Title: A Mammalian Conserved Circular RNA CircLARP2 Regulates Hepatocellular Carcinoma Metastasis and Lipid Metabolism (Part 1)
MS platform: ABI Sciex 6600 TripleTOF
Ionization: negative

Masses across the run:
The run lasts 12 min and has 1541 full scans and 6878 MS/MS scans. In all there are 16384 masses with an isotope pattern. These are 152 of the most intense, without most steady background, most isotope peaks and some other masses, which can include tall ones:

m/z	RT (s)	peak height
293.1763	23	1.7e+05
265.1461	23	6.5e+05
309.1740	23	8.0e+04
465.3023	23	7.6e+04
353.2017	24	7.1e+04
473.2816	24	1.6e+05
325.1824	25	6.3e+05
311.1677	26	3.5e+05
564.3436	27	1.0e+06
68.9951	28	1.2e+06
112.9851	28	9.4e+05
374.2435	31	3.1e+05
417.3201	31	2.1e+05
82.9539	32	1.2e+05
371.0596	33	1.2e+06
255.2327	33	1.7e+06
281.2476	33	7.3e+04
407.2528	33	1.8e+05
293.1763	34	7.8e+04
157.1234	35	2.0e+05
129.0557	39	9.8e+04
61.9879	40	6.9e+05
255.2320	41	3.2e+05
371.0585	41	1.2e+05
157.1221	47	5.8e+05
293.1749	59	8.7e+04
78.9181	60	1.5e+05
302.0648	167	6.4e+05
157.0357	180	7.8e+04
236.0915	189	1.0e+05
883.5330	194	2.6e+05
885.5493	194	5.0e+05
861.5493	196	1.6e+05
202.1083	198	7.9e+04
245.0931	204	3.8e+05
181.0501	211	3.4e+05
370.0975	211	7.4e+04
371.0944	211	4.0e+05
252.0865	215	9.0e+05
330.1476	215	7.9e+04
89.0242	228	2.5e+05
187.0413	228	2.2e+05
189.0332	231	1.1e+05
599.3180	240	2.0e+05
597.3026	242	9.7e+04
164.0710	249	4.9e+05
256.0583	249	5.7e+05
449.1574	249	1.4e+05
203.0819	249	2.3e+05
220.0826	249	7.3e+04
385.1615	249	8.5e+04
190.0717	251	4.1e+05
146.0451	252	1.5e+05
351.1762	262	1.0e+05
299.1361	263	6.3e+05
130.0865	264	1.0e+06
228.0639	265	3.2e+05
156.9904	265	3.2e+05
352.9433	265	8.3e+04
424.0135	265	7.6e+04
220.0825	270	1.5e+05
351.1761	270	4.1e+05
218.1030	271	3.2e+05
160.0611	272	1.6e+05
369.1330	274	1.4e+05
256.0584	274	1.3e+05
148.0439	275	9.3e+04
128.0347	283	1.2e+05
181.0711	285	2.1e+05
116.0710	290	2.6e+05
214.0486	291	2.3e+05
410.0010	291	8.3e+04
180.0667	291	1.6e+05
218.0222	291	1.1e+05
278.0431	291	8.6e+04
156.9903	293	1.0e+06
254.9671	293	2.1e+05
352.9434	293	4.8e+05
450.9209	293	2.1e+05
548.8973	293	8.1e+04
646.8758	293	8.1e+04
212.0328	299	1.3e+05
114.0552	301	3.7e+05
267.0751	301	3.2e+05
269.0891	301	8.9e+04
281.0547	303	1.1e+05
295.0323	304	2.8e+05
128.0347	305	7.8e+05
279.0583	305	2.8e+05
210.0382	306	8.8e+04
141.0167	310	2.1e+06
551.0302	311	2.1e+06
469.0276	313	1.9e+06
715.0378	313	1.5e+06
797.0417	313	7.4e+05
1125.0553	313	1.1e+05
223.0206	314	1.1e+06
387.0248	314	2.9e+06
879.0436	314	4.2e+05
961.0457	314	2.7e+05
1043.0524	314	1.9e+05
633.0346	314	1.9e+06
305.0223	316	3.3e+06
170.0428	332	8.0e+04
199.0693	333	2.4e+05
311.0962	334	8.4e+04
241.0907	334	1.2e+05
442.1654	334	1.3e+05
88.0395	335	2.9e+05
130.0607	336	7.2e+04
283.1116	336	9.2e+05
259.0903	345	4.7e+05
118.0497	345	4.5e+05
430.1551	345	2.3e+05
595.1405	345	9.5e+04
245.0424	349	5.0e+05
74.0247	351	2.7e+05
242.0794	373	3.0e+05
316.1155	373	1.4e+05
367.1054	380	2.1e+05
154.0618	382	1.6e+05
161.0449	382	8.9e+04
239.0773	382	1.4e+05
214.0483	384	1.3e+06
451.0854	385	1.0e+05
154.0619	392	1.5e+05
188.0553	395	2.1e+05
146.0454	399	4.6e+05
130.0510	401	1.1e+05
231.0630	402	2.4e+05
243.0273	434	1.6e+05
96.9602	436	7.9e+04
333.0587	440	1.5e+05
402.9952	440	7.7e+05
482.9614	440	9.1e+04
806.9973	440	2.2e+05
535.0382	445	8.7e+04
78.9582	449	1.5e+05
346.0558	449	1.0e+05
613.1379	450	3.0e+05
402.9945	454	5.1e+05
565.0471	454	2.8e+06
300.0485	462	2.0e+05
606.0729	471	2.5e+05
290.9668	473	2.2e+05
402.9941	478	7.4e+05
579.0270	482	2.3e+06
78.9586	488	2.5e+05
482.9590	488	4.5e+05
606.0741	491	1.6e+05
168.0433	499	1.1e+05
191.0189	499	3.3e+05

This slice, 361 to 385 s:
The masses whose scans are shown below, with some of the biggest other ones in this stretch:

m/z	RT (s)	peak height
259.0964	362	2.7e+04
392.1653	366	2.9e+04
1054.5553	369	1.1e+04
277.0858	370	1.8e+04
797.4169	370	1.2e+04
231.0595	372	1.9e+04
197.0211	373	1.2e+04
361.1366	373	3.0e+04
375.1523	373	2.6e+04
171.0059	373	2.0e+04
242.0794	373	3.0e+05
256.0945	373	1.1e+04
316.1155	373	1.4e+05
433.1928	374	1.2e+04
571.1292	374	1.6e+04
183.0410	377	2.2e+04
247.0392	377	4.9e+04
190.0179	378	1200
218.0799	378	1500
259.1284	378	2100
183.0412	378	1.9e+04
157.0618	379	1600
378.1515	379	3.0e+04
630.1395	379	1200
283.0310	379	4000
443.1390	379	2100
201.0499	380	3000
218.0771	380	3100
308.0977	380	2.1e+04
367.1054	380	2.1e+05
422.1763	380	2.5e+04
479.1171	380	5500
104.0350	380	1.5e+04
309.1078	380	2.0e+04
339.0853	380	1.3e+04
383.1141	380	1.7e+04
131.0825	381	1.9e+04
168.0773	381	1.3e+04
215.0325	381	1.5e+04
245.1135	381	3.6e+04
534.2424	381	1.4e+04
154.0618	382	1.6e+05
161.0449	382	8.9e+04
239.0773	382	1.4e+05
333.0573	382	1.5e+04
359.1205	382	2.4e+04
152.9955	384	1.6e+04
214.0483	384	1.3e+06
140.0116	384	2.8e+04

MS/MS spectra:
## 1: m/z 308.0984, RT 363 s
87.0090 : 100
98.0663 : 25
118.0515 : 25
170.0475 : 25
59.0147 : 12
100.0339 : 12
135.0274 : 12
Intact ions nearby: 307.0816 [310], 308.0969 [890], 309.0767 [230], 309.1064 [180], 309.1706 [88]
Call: Composition C11H18NO9-; not identified further. Likely class: Organooxygen compounds.
Peak assignments:
59.0147 C2H3O2-
87.0090 C3H3O3-
118.0515 C4H8NO3-

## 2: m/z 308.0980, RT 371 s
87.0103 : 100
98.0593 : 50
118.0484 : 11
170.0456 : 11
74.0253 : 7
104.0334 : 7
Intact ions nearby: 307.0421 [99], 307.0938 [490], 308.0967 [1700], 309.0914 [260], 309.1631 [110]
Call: Neutral formula C11H19NO9 ([M-H]-); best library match N-acetylneuraminate, SMILES CC(O)=NC1C(O)CC(O)(C(=O)O)OC1C(O)C(O)CO. Could also be Aceneuramic acid (CC(=O)NC(C(O)CC(=O)C(=O)O)C(O)C(O)C(O)CO).
Peak assignments:
87.0103 C3H3O3-
170.0456 C7H8NO4-

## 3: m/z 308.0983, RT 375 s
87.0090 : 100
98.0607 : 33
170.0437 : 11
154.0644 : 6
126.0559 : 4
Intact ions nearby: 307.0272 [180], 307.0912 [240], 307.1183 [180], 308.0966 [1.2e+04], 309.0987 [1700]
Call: [M-H]-, C11H19NO9, CC(O)=NC1C(O)CC(O)(C(=O)O)OC1C(O)C(O)CO, N-acetylneuraminate [level 2] Alternative with the same formula: Aceneuramic acid (CC(=O)NC(C(O)CC(=O)C(=O)O)C(O)C(O)C(O)CO). Class: Organic oxygen compounds > Organooxygen compounds.
Peak assignments:
87.0090 C3H3O3-
98.0607 C5H8NO-
126.0559 C6H8NO2-

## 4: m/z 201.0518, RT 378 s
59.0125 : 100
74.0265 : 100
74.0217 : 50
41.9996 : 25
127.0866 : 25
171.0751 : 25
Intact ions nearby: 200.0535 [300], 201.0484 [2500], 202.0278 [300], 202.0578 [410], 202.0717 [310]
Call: Best ion formula, uncertain: C7H9N2O5-. This ion alone may not settle the call. Much of the strong signal is not assigned to this ion.

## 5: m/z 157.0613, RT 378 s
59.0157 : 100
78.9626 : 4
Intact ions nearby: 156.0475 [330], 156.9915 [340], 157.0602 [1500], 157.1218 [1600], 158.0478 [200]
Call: Best ion formula, uncertain: C6H9N2O3-. A better scan would help confirm this. Much of the strong signal is not assigned to this ion. The spectrum may be mixed.

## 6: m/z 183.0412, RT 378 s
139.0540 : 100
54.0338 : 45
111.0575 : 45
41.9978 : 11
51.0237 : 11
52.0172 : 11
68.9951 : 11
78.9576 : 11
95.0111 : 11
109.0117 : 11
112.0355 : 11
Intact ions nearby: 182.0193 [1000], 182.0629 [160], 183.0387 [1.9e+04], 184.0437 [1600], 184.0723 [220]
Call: Best ion formula, uncertain: C7H7N2O4-. A better scan would help confirm this.

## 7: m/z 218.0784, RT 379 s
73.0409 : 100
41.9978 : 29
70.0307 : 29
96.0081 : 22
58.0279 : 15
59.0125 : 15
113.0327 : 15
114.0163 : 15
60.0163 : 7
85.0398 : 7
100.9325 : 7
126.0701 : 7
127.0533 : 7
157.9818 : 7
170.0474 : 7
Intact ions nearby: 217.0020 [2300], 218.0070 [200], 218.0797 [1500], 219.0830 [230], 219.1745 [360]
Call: Best ion formula, uncertain: C7H12N3O5-. A better scan would help confirm this.
Peak assignments:
41.9978 CNO-
70.0307 C3H4NO-
73.0409 C2H5N2O-
85.0398 C3H5N2O-
96.0081 C4H2NO2-
Ranked candidates for C7H13N3O5 [M-H]-:
Ser-Asn, NC(=O)CC(NC(=O)C(N)CO)C(=O)O (29%)
Ser-Gly-Gly, NC(CO)C(=O)NCC(=O)NCC(=O)O (3%)
other (68%)

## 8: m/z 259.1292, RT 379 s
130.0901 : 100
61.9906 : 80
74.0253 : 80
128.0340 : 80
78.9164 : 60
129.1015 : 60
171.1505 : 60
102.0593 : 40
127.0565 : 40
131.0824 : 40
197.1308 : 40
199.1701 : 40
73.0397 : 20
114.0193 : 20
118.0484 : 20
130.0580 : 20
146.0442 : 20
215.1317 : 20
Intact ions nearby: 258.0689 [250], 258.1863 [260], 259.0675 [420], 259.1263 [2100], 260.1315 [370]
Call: Best ion formula, uncertain: C11H19N2O5-. A better scan would help confirm this.

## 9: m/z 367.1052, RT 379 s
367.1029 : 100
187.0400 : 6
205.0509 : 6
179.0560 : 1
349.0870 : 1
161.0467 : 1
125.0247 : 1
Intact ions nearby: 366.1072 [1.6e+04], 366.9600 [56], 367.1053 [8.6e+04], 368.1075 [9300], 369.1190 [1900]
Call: Likely CC(=O)OC1C(O)C(CO)OC(O)C1OC(=O)C=Cc1ccc(O)cc1 or a close isomer (C17H20O9, [M-H]-). A better scan would help confirm this.
Peak assignments:
125.0247 C6H5O3-
161.0467 C6H9O5-
179.0560 C6H11O6-
187.0400 C11H7O3-
205.0509 C11H9O4-
367.1029 precursor
Ranked candidates for C17H20O9 [M-H]-:
CC(=O)OC1C(O)C(CO)OC(O)C1OC(=O)C=Cc1ccc(O)cc1 (32%)
CC(=O)OC1C(O)OC(CO)C(OC(=O)C=Cc2ccc(O)cc2)C1O (4%)
other (64%)

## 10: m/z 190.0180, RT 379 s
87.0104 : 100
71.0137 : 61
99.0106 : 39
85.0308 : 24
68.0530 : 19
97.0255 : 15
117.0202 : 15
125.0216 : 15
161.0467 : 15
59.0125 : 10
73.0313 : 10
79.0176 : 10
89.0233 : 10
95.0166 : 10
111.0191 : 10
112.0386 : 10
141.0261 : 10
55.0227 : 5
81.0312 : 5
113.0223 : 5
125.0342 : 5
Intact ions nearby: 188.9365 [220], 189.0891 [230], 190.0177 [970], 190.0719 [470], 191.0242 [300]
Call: Fragments with one fitting formula: 89.0233 C3H5O3-, 85.0308 C4H5O2-, 71.0137 C3H3O2-, 59.0125 C2H3O2-. No confident formula. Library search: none.

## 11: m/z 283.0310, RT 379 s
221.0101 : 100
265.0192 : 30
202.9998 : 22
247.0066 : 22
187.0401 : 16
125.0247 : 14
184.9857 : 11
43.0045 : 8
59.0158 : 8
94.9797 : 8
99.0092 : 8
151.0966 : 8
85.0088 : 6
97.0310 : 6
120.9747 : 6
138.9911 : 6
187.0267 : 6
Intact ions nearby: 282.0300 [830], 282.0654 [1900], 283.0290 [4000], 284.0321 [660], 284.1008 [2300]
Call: Losses from the precursor: H2O to 265.0192. Fragments with one fitting formula: 99.0092 C4H3O3-, 97.0310 C5H5O2-. No confident formula. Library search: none.

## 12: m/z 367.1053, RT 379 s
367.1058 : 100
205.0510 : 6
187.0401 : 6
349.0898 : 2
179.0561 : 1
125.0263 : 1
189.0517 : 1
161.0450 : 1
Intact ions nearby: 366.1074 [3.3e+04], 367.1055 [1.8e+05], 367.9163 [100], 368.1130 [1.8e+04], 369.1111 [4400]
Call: Tentatively CC(=O)OC1C(O)C(CO)OC(O)C1OC(=O)C=Cc1ccc(O)cc1 or a related isomer (C17H20O9, [M-H]-). A better scan would help confirm this.
Peak assignments:
161.0450 C6H9O5-
179.0561 C6H11O6-
187.0401 C11H7O3-
205.0510 C11H9O4-
349.0898 C17H17O8- loss of H2O
367.1058 precursor
Ranked candidates for C17H20O9 [M-H]-:
CC(=O)OC1C(O)C(CO)OC(O)C1OC(=O)C=Cc1ccc(O)cc1 (28%)
CC(=O)OC1C(O)OC(CO)C(OC(=O)C=Cc2ccc(O)cc2)C1O (4%)
other (68%)

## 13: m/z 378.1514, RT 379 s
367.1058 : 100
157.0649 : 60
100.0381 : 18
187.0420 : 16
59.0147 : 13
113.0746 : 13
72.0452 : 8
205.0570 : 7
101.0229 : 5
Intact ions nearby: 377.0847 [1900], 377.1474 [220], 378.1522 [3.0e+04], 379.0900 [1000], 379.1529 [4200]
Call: Best ion formula, uncertain: C14H24N3O9-. Much of the strong signal is not assigned to this ion.

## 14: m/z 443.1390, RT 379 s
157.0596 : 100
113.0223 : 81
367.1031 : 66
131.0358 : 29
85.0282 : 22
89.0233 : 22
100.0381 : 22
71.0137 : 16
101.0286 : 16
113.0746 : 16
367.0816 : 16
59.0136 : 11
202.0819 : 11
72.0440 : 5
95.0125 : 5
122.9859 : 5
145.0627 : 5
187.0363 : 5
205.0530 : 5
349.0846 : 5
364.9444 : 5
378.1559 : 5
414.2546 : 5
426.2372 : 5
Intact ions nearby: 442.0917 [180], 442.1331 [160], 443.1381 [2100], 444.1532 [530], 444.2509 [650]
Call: Best ion formula, uncertain: C16H27O14-. A better scan would help confirm this. Much of the strong signal is not assigned to this ion.

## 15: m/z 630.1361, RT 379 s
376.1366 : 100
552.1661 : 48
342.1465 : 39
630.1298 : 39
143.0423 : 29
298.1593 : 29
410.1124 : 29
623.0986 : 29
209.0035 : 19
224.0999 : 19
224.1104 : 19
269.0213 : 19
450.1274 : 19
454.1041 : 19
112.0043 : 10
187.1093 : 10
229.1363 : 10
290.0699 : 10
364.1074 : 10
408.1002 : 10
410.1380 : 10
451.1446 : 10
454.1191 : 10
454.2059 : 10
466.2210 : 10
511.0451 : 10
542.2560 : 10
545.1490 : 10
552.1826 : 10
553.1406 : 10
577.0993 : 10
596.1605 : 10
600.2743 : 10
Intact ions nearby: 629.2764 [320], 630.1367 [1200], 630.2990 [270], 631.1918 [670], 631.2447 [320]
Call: Losses from the precursor: C6H8O6 to 454.1041. Fragments with one fitting formula: 112.0043 C4H2NO3-. No confident formula. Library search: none.

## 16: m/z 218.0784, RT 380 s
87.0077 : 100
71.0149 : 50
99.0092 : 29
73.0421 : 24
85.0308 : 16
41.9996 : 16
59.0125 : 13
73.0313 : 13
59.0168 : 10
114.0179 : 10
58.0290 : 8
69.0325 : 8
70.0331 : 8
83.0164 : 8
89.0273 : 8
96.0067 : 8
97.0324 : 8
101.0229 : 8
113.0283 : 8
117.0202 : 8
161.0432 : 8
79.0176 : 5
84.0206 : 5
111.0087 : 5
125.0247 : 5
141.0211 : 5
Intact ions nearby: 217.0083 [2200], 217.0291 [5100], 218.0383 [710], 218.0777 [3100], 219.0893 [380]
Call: Best ion formula, uncertain: C7H12N3O5-. A better scan would help confirm this.
Peak assignments:
41.9996 CNO-
58.0290 C2H4NO-
71.0149 C3H3O2-
73.0421 C2H5N2O-
85.0308 C4H5O2-
87.0077 C3H3O3-
99.0092 C4H3O3-
111.0087 C5H3O3-
117.0202 C4H5O4-
125.0247 C6H5O3- loss of CH7N3O2
Ranked candidates for C7H13N3O5 [M-H]-:
Ser-Asn, NC(=O)CC(NC(=O)C(N)CO)C(=O)O (29%)
Ser-Gly-Gly, NC(CO)C(=O)NCC(=O)NCC(=O)O (3%)
other (68%)

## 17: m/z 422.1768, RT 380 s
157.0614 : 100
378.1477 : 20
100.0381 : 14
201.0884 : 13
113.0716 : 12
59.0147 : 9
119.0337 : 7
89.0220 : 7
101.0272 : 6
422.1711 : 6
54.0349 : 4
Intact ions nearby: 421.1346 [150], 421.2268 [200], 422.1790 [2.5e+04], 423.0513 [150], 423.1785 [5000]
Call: C16H28N3O10-; most likely C16H29N3O10 as [M-H]-. No structure assigned. Likely class: Organooxygen compounds.
Peak assignments:
54.0349 C3H4N-
59.0147 C2H3O2-
113.0716 C5H9N2O-
157.0614 C6H9N2O3-
201.0884 C8H13N2O4-
Ranked candidates for C16H29N3O10 [M-H]-:
CC(=O)NC1C(OC(C)C(N)C(=O)NC(C(=O)O)C(C)O)OC(CO)C(O)C1O (in silico) (16%)
CC(=O)NC1C(OC(C)C(NC(=O)C(N)C(C)O)C(=O)O)OC(CO)C(O)C1O (in silico) (5%)
other (79%)

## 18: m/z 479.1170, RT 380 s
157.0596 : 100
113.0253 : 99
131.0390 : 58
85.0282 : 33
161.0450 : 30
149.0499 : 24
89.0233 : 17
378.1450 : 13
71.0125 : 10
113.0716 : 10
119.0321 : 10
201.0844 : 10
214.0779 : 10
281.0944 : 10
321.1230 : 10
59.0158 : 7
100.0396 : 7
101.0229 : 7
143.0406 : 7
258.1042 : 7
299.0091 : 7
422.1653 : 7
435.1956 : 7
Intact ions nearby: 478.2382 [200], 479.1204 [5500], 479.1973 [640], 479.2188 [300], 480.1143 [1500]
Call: Fragments with one fitting formula: 113.0253 C5H5O3-, 89.0233 C3H5O3-, 71.0125 C3H3O2-. Commonly read as 113.0253 (hexuronic acid or hexose fragment), 89.0233 (lactate), though other structures fit. No confident formula. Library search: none.

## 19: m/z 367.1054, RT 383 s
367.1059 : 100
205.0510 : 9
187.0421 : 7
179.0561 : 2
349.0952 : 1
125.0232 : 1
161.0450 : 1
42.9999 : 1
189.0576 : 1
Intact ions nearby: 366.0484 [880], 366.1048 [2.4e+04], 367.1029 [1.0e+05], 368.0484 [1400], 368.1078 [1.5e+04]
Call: Losses from the precursor: H2O to 349.0952, C6H10O5 to 205.0510, C6H12O6 to 187.0421. Ranked ion formulas (unconfirmed): C14H23O9S-, score 0.24. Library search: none.

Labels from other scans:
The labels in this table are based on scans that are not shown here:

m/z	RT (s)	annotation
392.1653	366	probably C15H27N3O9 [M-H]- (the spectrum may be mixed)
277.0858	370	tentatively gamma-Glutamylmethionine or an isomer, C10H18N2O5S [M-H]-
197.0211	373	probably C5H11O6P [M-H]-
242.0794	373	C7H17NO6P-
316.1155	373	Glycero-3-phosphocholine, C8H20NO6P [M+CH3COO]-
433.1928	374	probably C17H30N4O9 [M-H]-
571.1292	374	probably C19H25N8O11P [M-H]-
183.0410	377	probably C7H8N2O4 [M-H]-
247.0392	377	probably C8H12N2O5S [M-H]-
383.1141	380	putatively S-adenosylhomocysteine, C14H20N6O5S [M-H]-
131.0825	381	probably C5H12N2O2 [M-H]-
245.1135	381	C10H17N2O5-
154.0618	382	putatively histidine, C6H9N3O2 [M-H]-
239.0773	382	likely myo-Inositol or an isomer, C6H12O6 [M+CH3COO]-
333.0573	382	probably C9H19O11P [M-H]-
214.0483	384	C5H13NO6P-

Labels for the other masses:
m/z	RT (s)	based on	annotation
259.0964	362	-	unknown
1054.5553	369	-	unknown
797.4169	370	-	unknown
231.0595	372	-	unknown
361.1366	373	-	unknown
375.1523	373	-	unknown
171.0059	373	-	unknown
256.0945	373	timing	probably [M-H]- of the molecule that gives 316.1155 (Glycero-3-phosphocholine)
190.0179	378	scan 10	unknown
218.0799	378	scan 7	tentatively C7H12N3O5-
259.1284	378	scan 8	tentatively C11H19N2O5-
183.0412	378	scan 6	tentatively C7H7N2O4-
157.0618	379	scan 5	tentatively C6H9N2O3- (the spectrum may be mixed)
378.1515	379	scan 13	tentatively C14H24N3O9- (the spectrum may be mixed)
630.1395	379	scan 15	unknown
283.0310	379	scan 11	unknown
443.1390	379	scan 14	tentatively C16H27O14- (the spectrum may be mixed)
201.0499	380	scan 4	tentatively C7H9N2O5- (the spectrum may be mixed)
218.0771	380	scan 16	tentatively C7H12N3O5-
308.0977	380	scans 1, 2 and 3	putatively N-acetylneuraminate or an isomer, C11H19NO9 [M-H]-
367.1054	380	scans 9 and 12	likely CC(=O)OC1C(O)C(CO)OC(O)C1OC(=O)C=Cc1ccc(O)cc1 or an isomer, C17H20O9 [M-H]-
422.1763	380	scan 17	probably C16H29N3O10 [M-H]-
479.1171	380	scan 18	unknown
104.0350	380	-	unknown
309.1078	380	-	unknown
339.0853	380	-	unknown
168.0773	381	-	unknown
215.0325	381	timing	probably [M+Cl]- of the molecule that gives 239.0773 (likely myo-Inositol or an isomer)
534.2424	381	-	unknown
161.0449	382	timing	probably [M-H-H2O]- of the molecule that gives 239.0773 (likely myo-Inositol or an isomer)
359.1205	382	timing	probably [2M-H]- of the molecule that gives 239.0773 (likely myo-Inositol or an isomer)
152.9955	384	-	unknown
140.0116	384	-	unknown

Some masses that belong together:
- At 373 s, 2 masses probably come from one molecule, Glycero-3-phosphocholine (C8H20NO6P): 316.1155 [M+CH3COO]- and 256.0945 [M-H]-.
- At 382 s, 4 masses probably come from one molecule, likely myo-Inositol or an isomer (C6H12O6): 239.0773 [M+CH3COO]-, 215.0325 [M+Cl]-, 161.0449 [M-H-H2O]- and 359.1205 [2M-H]-.